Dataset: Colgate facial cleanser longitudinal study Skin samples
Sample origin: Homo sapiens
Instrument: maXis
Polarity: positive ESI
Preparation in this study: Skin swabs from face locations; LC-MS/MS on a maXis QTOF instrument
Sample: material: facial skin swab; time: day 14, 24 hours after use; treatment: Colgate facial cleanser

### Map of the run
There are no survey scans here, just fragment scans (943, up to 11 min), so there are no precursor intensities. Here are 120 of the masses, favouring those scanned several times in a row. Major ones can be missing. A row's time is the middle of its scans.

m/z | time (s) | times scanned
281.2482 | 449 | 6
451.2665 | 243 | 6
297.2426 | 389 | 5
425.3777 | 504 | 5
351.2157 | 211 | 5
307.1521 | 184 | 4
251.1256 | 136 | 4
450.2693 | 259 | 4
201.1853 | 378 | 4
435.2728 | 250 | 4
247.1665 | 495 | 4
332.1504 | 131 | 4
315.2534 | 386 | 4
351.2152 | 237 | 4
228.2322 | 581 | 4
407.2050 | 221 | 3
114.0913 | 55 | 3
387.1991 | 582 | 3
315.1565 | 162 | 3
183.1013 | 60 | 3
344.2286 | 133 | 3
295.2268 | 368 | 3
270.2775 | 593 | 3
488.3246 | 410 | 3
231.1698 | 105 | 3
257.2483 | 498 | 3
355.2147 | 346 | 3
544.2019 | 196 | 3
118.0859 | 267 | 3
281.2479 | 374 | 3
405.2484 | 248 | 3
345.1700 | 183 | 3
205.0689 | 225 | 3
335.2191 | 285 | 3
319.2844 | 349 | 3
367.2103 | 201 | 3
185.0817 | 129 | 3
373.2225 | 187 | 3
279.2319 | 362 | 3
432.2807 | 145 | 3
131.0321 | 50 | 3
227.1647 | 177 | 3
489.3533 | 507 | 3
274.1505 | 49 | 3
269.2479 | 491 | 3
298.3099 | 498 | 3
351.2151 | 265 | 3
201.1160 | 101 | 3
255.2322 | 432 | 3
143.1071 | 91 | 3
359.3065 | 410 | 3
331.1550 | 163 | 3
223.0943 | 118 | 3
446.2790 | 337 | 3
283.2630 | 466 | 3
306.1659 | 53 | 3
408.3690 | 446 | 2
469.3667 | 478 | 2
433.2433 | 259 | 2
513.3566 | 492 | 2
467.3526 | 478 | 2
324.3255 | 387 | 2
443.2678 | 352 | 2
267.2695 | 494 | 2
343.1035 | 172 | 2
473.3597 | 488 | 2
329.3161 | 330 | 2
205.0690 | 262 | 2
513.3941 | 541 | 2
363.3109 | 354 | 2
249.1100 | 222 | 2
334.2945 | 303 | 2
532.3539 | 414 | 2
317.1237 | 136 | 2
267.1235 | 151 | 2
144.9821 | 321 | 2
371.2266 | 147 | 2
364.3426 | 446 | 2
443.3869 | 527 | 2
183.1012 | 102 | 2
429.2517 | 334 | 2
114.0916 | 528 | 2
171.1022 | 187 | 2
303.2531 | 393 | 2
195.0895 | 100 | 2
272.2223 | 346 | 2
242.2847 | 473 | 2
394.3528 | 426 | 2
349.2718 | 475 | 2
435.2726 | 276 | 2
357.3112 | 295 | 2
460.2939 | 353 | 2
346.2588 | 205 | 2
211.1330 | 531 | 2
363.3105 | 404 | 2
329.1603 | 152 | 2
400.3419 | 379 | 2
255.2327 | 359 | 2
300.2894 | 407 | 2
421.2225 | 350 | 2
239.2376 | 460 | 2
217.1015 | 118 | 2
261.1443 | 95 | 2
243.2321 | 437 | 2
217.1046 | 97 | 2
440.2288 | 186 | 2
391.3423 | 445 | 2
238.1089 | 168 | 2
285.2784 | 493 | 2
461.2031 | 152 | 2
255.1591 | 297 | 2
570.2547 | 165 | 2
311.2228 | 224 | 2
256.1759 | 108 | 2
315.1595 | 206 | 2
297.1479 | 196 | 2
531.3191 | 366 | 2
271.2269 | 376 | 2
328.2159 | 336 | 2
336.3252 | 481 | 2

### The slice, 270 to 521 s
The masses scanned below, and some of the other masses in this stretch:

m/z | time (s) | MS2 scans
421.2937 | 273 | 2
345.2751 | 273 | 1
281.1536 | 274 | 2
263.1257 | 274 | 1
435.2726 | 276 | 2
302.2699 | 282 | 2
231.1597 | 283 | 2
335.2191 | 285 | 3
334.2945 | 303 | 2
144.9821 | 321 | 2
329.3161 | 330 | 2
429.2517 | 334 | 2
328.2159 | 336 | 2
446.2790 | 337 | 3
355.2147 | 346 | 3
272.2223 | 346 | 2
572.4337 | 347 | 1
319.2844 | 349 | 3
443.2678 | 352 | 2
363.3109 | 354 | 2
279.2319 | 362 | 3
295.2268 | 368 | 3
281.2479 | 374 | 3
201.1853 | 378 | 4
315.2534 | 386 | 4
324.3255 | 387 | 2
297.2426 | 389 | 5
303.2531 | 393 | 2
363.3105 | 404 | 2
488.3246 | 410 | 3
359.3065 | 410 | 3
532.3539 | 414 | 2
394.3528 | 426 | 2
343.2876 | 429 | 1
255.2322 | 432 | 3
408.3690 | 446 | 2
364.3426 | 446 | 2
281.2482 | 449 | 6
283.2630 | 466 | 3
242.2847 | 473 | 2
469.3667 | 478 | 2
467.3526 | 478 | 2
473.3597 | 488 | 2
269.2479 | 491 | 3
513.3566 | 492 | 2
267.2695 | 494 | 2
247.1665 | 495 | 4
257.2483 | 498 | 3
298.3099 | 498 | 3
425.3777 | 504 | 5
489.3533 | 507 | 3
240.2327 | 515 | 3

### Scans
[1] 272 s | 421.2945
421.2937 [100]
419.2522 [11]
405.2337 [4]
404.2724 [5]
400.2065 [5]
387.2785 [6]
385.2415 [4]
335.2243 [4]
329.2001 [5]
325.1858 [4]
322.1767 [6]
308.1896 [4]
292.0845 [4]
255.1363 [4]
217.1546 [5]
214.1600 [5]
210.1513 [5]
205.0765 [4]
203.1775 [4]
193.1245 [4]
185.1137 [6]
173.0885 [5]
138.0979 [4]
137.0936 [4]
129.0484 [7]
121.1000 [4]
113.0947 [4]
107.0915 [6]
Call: No confident formula. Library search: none.

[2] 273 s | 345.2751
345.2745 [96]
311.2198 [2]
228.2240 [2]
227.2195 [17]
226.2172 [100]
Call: Likely CCCCCCCCCCCC(=O)NCCN(CCO)CC(=O)O or a close isomer (C18H36N2O4, [M+H]+). Likely class: Carboxylic acids and derivatives.
Fragment ions: 226.2172: C14H28NO+; 345.2745: precursor

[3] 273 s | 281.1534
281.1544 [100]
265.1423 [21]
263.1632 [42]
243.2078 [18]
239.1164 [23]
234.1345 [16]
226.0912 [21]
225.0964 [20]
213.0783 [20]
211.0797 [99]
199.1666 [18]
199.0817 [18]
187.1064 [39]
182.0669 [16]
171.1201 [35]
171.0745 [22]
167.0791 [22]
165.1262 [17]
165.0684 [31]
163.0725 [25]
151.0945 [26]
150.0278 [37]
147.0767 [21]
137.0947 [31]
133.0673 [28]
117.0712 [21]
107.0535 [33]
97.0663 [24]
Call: The ion is C19H21O2+. This scan alone may not settle the call. Some main peaks are unassigned, so the spectrum may be mixed.

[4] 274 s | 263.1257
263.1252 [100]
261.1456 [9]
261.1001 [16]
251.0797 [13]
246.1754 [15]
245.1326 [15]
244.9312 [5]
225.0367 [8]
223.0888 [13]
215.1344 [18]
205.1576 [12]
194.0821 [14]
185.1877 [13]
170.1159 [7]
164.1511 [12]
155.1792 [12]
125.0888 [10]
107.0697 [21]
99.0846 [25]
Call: Best ion formula, uncertain: C13H20NaO4+. This scan alone may not settle the call. Some main peaks are unassigned, so the spectrum may be mixed.

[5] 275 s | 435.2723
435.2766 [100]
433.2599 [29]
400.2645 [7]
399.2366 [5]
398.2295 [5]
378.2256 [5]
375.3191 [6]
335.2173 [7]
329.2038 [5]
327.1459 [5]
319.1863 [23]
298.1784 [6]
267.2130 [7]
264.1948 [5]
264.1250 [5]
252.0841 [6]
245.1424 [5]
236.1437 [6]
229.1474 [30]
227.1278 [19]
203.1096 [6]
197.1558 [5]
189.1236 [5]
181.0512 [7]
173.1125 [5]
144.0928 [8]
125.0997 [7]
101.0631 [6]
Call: Best ion formula, uncertain: C25H39O6+. This scan alone may not settle the call.

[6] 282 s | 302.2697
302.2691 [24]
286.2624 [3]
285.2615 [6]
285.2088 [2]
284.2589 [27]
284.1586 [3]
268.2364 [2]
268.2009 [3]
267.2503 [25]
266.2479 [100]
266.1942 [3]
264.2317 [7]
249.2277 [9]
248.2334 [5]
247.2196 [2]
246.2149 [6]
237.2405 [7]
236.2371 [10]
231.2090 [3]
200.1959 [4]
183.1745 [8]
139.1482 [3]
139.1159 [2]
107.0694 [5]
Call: A weak lead: SPB 17:1;O3, C17H35NO3, [M+H]+.
Fragment ions: 107.0694: C4H11O3+; 183.1745: C12H23O+; 236.2371: C16H30N+; 266.2479: C17H32NO+ (2 H2O lost); 284.2589: C17H34NO2+ (H2O lost); 302.2691: precursor

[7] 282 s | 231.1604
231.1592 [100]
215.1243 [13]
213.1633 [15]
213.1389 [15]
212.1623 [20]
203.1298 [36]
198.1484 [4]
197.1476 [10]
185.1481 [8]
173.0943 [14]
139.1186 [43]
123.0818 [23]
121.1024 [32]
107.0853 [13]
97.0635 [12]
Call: Best ion formula, uncertain: C12H23O4+. This scan alone may not settle the call.

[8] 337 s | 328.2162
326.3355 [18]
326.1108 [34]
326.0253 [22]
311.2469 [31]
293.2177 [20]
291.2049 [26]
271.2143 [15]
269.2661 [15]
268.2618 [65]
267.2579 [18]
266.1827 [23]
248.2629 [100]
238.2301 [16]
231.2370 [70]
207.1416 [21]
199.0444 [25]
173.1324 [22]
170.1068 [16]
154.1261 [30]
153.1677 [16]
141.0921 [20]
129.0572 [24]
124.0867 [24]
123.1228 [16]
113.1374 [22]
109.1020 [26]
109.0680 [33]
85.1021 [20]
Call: Small ions: 109.1020 C8H13+, 85.1021 C6H13+. No confident formula. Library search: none.

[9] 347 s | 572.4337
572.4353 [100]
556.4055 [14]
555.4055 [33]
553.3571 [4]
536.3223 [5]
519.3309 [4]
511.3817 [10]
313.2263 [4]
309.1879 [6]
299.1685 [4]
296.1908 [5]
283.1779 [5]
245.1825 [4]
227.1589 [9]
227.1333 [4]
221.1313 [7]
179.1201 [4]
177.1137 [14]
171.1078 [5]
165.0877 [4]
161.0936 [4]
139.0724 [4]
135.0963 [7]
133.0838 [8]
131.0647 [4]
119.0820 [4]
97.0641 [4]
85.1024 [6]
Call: Best ion formula, uncertain: C28H62NO10+. This spectrum alone may not be enough to confirm it.
Fragment ions: 97.0641: C6H9O+; 221.1313: C17H17+; 299.1685: C12H27O8+; 309.1879: C14H29O7+; 511.3817: C26H55O9+ (C2H7NO lost); 555.4055: C28H59O10+ (NH3 lost); 556.4055: C27H58NO10+ (CH4 lost); 572.4353: precursor

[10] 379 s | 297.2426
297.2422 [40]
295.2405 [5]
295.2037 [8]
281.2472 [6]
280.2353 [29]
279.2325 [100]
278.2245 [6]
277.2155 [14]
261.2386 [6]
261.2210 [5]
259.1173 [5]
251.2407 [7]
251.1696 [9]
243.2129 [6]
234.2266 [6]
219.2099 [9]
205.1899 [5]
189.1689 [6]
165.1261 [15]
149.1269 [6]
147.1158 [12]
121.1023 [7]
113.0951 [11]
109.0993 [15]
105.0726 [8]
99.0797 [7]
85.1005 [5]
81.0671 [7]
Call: The ion is C18H33O3+.
Fragment ions: 85.1005: C6H13+; 99.0797: C6H11O+; 113.0951: C7H13O+; 121.1023: C9H13+; 147.1158: C11H15+; 165.1261: C11H17O+; 219.2099: C16H27+ (C2H6O3 lost); 261.2210: C18H29O+ (2 H2O lost); 279.2325: C18H31O2+ (H2O lost); 297.2422: precursor

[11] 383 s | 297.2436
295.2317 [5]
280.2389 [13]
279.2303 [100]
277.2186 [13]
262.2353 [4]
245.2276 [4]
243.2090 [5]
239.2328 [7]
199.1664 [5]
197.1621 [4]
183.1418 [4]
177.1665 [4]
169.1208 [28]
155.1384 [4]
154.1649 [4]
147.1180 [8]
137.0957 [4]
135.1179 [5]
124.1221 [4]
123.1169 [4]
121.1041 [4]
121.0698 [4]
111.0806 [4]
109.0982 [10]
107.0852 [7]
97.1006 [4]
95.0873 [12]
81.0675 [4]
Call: The ion is C18H33O3+.
Fragment ions: 107.0852: C8H11+; 111.0806: C7H11O+; 135.1179: C10H15+; 169.1208: C10H17O2+; 243.2090: C18H27+ (3 H2O lost); 279.2303: C18H31O2+ (H2O lost)

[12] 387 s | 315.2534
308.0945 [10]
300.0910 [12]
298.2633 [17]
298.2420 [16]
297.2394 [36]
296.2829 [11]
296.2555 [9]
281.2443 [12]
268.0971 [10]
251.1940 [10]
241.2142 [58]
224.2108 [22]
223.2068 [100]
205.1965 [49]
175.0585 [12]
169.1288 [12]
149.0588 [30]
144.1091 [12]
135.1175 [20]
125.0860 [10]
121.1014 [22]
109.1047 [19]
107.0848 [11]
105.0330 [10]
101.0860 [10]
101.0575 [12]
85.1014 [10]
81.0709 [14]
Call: Probably MG 15:1, C18H34O4, as [M+H]+.
Fragment ions: 81.0709: C6H9+; 85.1014: C6H13+; 105.0330: C7H5O+; 107.0848: C8H11+; 121.1014: C9H13+; 135.1175: C10H15+; 223.2068: C15H27O+ (C3H8O3 lost); 241.2142: C15H29O2+ (C3H6O2 lost); 297.2394: C18H33O3+ (H2O lost)

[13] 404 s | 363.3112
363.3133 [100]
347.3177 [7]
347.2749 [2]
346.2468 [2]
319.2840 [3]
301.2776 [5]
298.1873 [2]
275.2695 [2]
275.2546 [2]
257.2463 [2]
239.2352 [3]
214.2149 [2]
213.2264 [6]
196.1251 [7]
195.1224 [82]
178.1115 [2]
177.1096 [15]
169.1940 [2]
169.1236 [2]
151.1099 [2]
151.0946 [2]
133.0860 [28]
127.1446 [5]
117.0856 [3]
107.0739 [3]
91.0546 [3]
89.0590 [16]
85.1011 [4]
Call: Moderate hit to 3,6,9,12-Tetraoxatetracosan-1-ol, CCCCCCCCCCCCOCCOCCOCCOCCO; C20H42O5 as [M+H]+. The formula is firmer than the structure. Chain, branch and double-bond positions are not determined.
Fragment ions: 169.1940: C12H25+; 195.1224: C8H19O5+; 257.2463: C16H33O2+; 363.3133: precursor

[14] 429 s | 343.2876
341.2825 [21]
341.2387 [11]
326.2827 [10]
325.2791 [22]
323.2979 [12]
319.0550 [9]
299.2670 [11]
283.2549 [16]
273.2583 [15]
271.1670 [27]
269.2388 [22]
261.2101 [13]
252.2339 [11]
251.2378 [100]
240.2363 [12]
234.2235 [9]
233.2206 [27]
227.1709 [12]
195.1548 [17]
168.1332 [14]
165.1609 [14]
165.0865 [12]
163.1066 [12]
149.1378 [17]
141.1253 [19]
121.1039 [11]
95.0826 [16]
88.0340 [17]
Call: Losses from the precursor: H2O to 325.2791. No confident formula. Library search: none.

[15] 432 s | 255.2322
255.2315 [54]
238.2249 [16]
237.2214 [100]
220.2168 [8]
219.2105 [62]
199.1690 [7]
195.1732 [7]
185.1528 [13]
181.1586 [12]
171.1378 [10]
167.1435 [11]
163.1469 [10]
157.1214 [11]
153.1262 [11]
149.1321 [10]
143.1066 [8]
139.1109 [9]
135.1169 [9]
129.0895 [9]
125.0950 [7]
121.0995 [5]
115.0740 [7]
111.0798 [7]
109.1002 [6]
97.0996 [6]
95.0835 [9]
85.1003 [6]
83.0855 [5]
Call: Level 3: C16H30O2 | [M+H]+ | FA 16:1 or isomer. Double-bond position and branching are not determined.
Fragment ions: 83.0855: C6H11+; 85.1003: C6H13+; 109.1002: C8H13+; 111.0798: C7H11O+; 115.0740: C6H11O2+; 125.0950: C8H13O+; 129.0895: C7H13O2+; 135.1169: C10H15+; 139.1109: C9H15O+; 143.1066: C8H15O2+; 153.1262: C10H17O+; 157.1214: C9H17O2+ (C7H14 lost); 167.1435: C11H19O+ (C5H12O lost); 171.1378: C10H19O2+ (C6H12 lost); 181.1586: C12H21O+ (C4H10O lost); 185.1528: C11H21O2+ (C5H10 lost); 199.1690: C12H23O2+ (C4H8 lost); 219.2105: C16H27+ (2 H2O lost); 237.2214: C16H29O+ (H2O lost); 255.2315: precursor

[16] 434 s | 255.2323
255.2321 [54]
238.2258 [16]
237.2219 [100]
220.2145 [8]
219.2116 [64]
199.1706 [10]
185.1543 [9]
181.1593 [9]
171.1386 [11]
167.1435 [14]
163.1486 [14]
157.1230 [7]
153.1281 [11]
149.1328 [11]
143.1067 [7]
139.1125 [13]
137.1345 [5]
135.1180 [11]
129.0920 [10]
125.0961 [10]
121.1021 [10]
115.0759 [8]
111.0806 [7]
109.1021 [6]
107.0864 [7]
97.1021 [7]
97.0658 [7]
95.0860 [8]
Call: The ion is C16H31O2+.
Fragment ions: 95.0860: C7H11+; 97.0658: C6H9O+; 97.1021: C7H13+; 107.0864: C8H11+; 109.1021: C8H13+; 111.0806: C7H11O+; 115.0759: C6H11O2+; 121.1021: C9H13+; 125.0961: C8H13O+; 129.0920: C7H13O2+; 139.1125: C9H15O+; 143.1067: C8H15O2+; 153.1281: C10H17O+; 157.1230: C9H17O2+ (C7H14 lost); 167.1435: C11H19O+ (C5H12O lost); 171.1386: C10H19O2+ (C6H12 lost); 181.1593: C12H21O+ (C4H10O lost); 185.1543: C11H21O2+ (C5H10 lost); 199.1706: C12H23O2+ (C4H8 lost); 219.2116: C16H27+ (2 H2O lost); 237.2219: C16H29O+ (H2O lost); 255.2321: precursor

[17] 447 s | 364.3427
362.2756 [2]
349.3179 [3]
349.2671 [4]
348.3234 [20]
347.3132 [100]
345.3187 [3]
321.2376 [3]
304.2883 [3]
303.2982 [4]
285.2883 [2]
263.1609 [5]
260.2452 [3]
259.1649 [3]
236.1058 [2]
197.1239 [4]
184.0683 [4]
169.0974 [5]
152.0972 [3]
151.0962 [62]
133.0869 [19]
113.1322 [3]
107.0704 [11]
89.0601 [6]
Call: Ion C20H46NO4+, likely [M+NH4]+ of C20H42O4; structure open. Likely class: Organooxygen compounds.
Possible structures for C20H42O4 [M+NH4]+ (probability): 2-[2-(2-tetradecoxyethoxy)ethoxy]ethanol, CCCCCCCCCCCCCCOCCOCCOCCO, p=0.47; none of these, p=0.53
Fragment ions: 107.0704: C4H11O3+; 151.0962: C6H15O4+; 347.3132: C20H43O4+ (NH3 lost)

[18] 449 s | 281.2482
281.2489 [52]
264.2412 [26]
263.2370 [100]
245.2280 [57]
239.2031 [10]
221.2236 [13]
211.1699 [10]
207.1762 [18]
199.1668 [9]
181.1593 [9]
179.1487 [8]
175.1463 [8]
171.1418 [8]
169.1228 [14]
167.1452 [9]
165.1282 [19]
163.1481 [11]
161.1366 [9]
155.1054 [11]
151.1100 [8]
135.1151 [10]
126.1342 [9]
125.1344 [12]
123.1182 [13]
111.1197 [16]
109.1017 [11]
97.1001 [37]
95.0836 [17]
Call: The ion is C18H33O2+.
Fragment ions: 97.1001: C7H13+; 109.1017: C8H13+; 155.1054: C9H15O2+; 163.1481: C12H19+; 165.1282: C11H17O+; 169.1228: C10H17O2+; 181.1593: C12H21O+; 211.1699: C13H23O2+ (C5H10 lost); 245.2280: C18H29+ (2 H2O lost); 263.2370: C18H31O+ (H2O lost); 281.2489: precursor

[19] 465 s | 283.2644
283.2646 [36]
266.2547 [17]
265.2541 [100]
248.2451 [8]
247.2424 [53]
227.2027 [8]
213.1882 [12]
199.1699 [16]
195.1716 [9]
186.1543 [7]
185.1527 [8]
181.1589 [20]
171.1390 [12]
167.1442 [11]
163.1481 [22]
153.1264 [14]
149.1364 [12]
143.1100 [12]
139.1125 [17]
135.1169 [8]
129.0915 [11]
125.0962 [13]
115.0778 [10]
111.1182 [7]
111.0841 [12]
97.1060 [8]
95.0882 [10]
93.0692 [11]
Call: The ion is C18H35O2+.
Fragment ions: 93.0692: C7H9+; 125.0962: C8H13O+; 129.0915: C7H13O2+; 135.1169: C10H15+; 139.1125: C9H15O+; 153.1264: C10H17O+; 171.1390: C10H19O2+; 181.1589: C12H21O+; 185.1527: C11H21O2+ (C7H14 lost); 199.1699: C12H23O2+ (C6H12 lost); 247.2424: C18H31+ (2 H2O lost); 265.2541: C18H33O+ (H2O lost); 283.2646: precursor

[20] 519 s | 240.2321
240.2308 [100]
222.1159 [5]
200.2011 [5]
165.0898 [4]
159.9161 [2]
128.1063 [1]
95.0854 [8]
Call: The ion is C15H30NO+.
Fragment ions: 95.0854: C7H11+; 128.1063: C7H14NO+; 200.2011: C12H26NO+ (C3H4 lost); 240.2308: precursor

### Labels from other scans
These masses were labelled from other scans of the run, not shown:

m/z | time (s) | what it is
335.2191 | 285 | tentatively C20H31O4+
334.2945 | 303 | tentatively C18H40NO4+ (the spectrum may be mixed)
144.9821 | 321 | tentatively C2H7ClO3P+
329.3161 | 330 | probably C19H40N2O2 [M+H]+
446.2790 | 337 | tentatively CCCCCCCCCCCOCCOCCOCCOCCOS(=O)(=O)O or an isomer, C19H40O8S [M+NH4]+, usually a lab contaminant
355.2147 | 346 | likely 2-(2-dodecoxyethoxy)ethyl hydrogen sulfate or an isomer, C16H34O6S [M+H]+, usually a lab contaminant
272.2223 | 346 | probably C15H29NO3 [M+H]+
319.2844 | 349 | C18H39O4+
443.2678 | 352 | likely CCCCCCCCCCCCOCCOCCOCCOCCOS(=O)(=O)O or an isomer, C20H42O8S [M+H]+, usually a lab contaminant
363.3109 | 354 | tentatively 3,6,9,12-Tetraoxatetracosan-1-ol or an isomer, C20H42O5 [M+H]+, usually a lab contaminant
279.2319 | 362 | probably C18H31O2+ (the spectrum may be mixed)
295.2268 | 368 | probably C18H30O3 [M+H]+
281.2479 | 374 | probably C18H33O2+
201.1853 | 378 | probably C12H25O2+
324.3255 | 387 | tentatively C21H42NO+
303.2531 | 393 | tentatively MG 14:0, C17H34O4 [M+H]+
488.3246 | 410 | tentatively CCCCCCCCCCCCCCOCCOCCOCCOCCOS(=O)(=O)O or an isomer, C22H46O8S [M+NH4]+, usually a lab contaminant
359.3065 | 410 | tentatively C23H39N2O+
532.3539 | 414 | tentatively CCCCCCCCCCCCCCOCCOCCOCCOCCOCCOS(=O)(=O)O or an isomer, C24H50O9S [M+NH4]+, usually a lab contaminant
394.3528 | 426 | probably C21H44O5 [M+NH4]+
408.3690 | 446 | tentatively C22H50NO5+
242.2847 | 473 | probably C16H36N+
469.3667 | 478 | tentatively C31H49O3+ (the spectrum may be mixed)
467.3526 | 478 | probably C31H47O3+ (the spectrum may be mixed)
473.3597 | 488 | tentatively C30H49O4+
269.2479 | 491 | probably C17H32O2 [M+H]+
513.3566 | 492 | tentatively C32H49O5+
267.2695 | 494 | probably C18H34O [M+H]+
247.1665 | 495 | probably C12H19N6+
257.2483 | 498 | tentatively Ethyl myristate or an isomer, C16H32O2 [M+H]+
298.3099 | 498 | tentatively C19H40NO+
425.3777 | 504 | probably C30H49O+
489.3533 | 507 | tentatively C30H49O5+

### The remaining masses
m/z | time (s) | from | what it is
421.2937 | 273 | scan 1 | no label
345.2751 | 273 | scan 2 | likely CCCCCCCCCCCC(=O)NCCN(CCO)CC(=O)O or an isomer, C18H36N2O4 [M+H]+, usually a lab contaminant
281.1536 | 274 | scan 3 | probably C19H21O2+ (the spectrum may be mixed)
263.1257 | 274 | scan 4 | tentatively C13H20NaO4+ (the spectrum may be mixed)
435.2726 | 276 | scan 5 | tentatively C25H39O6+
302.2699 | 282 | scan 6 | tentatively SPB 17:1;O3, C17H35NO3 [M+H]+
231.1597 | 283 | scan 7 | tentatively C12H23O4+
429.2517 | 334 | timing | probably [M+H]+ of the molecule that gives 446.2790 (tentatively CCCCCCCCCCCOCCOCCOCCOCCOS(=O)(=O)O or an isomer), usually a lab contaminant
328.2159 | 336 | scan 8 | no label
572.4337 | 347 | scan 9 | tentatively C28H62NO10+
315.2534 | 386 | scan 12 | likely MG 15:1, C18H34O4 [M+H]+
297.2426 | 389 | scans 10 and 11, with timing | probably [M+H-H2O]+ of the molecule that gives 315.2534 (likely MG 15:1)
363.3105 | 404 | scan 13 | tentatively 3,6,9,12-Tetraoxatetracosan-1-ol or an isomer, C20H42O5 [M+H]+, usually a lab contaminant
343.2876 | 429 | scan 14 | no label
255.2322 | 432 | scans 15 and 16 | tentatively FA 16:1 or an isomer, C16H30O2 [M+H]+
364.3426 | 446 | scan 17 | probably C20H42O4 [M+NH4]+
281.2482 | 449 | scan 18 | C18H33O2+
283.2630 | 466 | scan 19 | C18H35O2+
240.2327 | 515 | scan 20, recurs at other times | C15H30NO+ (perhaps background, or a peak's tail)

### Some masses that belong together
- At 337 s, 2 masses probably come from one molecule, tentatively CCCCCCCCCCCOCCOCCOCCOCCOS(=O)(=O)O or an isomer (C19H40O8S), usually a lab contaminant: 446.2790 [M+NH4]+ and 429.2517 [M+H]+.
- At 386 s, 2 masses probably come from one molecule, likely MG 15:1 (C18H34O4): 315.2534 [M+H]+ and 297.2426 [M+H-H2O]+.